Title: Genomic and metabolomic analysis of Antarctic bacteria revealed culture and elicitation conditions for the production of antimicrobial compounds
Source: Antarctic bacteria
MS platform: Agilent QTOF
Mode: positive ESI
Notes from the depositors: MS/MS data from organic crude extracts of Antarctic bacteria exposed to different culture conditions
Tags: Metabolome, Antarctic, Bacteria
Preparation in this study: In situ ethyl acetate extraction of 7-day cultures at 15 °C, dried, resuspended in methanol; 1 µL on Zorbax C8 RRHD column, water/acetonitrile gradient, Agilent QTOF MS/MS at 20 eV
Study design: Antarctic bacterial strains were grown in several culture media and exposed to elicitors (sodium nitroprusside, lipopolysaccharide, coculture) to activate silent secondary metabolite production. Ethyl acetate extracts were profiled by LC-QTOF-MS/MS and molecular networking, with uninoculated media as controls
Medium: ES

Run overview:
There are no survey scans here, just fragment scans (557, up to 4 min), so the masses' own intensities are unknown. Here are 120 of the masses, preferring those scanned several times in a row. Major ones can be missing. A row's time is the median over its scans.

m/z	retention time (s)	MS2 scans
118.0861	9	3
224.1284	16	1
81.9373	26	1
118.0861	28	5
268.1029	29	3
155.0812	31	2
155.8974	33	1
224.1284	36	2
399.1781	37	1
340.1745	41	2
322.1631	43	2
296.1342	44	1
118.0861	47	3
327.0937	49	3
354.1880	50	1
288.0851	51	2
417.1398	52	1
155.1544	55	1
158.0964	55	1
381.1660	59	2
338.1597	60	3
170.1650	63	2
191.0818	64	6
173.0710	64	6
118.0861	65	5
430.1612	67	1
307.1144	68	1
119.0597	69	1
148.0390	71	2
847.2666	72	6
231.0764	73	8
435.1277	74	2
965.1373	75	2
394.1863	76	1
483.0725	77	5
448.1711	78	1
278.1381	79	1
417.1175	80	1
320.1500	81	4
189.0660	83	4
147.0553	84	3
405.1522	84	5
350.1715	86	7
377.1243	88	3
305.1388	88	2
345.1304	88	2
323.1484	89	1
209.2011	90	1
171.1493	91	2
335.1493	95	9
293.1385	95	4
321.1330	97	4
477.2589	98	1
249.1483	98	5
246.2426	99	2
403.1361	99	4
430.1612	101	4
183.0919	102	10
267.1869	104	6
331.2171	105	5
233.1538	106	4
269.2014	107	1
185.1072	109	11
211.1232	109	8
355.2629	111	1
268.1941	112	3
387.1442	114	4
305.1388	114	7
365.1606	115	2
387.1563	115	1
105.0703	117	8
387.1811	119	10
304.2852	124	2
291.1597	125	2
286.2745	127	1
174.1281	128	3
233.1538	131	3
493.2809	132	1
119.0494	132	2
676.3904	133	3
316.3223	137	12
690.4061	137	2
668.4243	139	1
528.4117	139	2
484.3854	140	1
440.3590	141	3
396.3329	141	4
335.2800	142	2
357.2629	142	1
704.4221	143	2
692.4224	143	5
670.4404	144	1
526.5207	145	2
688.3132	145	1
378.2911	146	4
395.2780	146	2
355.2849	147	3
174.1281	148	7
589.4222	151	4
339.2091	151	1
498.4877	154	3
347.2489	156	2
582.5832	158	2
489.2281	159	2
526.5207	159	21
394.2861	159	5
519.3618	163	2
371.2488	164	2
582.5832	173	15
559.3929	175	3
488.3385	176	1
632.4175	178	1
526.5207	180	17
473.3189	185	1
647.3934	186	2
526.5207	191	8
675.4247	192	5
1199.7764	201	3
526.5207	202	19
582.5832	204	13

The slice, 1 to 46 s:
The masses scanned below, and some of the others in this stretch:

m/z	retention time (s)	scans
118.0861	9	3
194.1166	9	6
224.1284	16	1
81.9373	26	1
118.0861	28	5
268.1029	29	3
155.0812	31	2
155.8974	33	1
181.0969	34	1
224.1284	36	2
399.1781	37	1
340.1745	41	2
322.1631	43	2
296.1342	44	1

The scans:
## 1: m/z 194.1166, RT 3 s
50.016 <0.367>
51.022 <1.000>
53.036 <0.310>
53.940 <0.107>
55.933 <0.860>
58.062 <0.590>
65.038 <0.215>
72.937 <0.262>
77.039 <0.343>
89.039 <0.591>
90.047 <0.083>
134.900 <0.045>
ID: Composition C11H16NO2+; not identified further.
Annotated peaks:
  89.039: C7H5+
  77.039: C6H5+
  65.038: C5H5+
  51.022: C4H3+

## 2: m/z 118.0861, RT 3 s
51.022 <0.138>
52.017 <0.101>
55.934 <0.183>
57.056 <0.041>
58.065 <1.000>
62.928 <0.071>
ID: Tentative composition C5H12NO2+.
Annotated peaks:
  58.065: C3H8N+
  52.017: C3H2N+
  51.022: C4H3+

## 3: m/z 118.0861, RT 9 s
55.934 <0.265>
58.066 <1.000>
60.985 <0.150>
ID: Composition C5H12NO2+; not identified further. Class: Carboxylic acids and derivatives.
Annotated peaks:
  58.066: C3H8N+

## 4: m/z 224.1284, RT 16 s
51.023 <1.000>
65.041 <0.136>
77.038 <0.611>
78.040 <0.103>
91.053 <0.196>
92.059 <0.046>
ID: Composition C12H18NO3+; not identified further.
Annotated peaks:
  91.053: C7H7+
  77.038: C6H5+
  51.023: C4H3+

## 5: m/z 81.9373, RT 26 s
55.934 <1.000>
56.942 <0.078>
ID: Reads as inorganic or metal-containing ion.

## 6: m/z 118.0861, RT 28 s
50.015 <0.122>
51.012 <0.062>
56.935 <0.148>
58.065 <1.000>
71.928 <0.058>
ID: Composition C5H12NO2+; not identified further.
Annotated peaks:
  58.065: C3H8N+

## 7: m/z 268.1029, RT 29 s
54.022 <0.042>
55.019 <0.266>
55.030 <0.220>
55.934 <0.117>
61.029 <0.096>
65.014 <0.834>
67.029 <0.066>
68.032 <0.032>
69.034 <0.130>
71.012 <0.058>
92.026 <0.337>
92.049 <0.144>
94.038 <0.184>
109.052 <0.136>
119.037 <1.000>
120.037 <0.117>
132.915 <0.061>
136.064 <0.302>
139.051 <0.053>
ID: [M+H]+ of C10H13N5O4, probably Adenosine, Nc1ncnc2c1ncn2C1OC(CO)C(O)C1O. This scan alone may not settle the call.
Ranked candidates for C10H13N5O4 [M+H]+:
  Adenosine, Nc1ncnc2c1ncn2C1OC(CO)C(O)C1O 74%
  not listed 26%
Annotated peaks:
  139.051: C6H7N2O2+
  94.038: C4H4N3+
  92.049: C6H6N+
  71.012: C3H3O2+
  69.034: C4H5O+
  67.029: C3H3N2+
  65.014: C3HN2+
  61.029: C2H5O2+
  55.030: C2H3N2+
  55.019: C3H3O+

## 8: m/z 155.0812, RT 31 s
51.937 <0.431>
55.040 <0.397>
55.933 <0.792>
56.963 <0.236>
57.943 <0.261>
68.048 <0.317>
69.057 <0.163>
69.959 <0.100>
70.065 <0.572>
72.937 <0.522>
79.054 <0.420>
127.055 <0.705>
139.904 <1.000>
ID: Tentative composition C7H11N2O2+. Much of the strong signal is not assigned to this ion.

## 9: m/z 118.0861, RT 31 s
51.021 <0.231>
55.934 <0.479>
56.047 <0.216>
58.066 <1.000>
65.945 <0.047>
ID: Composition C5H12NO2+; not identified further.
Annotated peaks:
  58.066: C3H8N+
  51.021: C4H3+

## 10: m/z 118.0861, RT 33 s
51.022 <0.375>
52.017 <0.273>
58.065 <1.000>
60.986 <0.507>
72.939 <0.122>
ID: Composition C5H12NO2+; not identified further.
Annotated peaks:
  58.065: C3H8N+
  52.017: C3H2N+
  51.022: C4H3+

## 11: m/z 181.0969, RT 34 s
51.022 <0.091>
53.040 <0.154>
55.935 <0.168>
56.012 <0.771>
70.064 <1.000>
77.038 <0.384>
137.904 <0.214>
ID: Composition C9H13N2O2+; not identified further. This scan alone may not settle the call.
Annotated peaks:
  77.038: C6H5+
  70.064: C4H8N+
  56.012: C2H2NO+
  53.040: C4H5+
  51.022: C4H3+

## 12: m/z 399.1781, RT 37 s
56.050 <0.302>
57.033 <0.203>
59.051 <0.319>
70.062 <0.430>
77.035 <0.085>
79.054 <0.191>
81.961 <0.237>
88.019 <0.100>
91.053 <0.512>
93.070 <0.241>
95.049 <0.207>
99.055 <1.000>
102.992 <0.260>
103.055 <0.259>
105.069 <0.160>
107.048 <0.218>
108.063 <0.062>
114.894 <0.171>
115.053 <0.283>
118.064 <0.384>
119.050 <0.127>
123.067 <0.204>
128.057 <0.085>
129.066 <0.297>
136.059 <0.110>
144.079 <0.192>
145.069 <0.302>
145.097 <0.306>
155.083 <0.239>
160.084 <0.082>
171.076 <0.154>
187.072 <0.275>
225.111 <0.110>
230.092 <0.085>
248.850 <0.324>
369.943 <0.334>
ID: By mass alone: 93.070 C7H9+, 79.054 C6H7+, 57.033 C3H5O+, 56.050 C3H6N+.

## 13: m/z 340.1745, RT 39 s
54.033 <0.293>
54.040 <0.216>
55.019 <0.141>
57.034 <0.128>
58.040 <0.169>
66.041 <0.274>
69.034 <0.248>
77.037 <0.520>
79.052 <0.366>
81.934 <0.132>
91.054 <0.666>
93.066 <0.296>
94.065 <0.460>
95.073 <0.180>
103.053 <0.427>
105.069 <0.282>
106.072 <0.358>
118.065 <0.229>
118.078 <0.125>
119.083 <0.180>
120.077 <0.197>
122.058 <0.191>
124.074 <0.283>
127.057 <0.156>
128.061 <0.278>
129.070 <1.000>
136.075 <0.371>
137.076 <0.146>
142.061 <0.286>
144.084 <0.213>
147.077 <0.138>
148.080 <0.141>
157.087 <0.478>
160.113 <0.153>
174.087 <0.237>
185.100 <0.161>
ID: Tentative composition C17H26NO6+. This ion alone may not settle the call.
Annotated peaks:
  160.113: C11H14N+
  157.087: C8H13O3+
  136.075: C8H10NO+
  129.070: C10H9+
  124.074: C7H10NO+
  122.058: C7H8NO+
  118.065: C8H8N+
  105.069: C8H9+
  103.053: C8H7+
  94.065: C6H8N+
  91.054: C7H7+
  77.037: C6H5+
  69.034: C4H5O+
  57.034: C3H5O+
  54.033: C3H4N+

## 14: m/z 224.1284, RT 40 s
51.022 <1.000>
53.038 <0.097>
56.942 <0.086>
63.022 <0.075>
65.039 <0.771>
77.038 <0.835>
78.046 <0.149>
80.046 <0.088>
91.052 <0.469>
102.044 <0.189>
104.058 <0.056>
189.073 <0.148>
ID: Tentative composition C12H18NO3+. This scan alone may not settle the call.
Annotated peaks:
  91.052: C7H7+
  77.038: C6H5+
  65.039: C5H5+
  63.022: C5H3+
  53.038: C4H5+
  51.022: C4H3+

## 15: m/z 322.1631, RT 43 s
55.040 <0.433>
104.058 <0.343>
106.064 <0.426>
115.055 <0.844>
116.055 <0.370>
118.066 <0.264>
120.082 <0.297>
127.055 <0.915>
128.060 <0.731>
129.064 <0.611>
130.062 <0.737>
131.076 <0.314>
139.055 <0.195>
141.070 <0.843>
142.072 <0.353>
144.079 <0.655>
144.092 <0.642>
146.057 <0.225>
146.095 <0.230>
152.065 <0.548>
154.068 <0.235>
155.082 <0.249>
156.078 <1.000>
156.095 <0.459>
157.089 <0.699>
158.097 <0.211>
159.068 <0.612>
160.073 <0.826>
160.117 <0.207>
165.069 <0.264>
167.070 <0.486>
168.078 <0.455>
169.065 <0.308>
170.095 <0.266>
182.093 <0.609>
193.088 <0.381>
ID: Tentative composition C17H24NO5+.
Annotated peaks:
  170.095: C12H12N+
  169.065: C12H9O+
  167.070: C9H11O3+
  165.069: C13H9+
  158.097: C11H12N+
  146.095: C10H12N+
  144.079: C10H10N+
  141.070: C11H9+
  139.055: C11H7+
  127.055: C10H7+
  120.082: C8H10N+
  118.066: C8H8N+
  115.055: C9H7+
  106.064: C7H8N+

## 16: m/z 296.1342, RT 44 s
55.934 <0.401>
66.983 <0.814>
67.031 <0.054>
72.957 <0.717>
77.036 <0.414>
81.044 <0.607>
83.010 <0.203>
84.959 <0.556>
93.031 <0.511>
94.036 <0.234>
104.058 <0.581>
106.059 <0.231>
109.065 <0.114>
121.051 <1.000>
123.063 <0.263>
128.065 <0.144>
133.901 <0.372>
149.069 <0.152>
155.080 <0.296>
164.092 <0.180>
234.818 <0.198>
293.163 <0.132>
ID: [M+H]+ of C12H17N5O4, probably N6,N6-Dimethyladenosine, CN(C)c1ncnc2c1ncn2C1OC(CO)C(O)C1O. This scan alone may not settle the call.
Ranked candidates for C12H17N5O4 [M+H]+:
  N6,N6-Dimethyladenosine, CN(C)c1ncnc2c1ncn2C1OC(CO)C(O)C1O 77%
  not listed 23%
Annotated peaks:
  164.092: C7H10N5+ (piece *n1cnc2c(N(C)C)ncnc21)
  155.080: C7H11N2O2+
  109.065: C7H9O+
  81.044: C4H5N2+

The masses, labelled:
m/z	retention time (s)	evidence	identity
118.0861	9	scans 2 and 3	tentatively C5H12NO2+
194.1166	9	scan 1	C11H16NO2+
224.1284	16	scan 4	C12H18NO3+
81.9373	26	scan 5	probably an inorganic or metal-containing ion
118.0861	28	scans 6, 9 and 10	C5H12NO2+
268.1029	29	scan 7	likely Adenosine, C10H13N5O4 [M+H]+
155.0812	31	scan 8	tentatively C7H11N2O2+ (the spectrum may be mixed)
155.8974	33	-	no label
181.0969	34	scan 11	probably C9H13N2O2+
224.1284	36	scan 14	tentatively C12H18NO3+
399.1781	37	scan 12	no label
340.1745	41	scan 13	tentatively C17H26NO6+
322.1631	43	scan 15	tentatively C17H24NO5+
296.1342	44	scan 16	likely N6,N6-Dimethyladenosine, C12H17N5O4 [M+H]+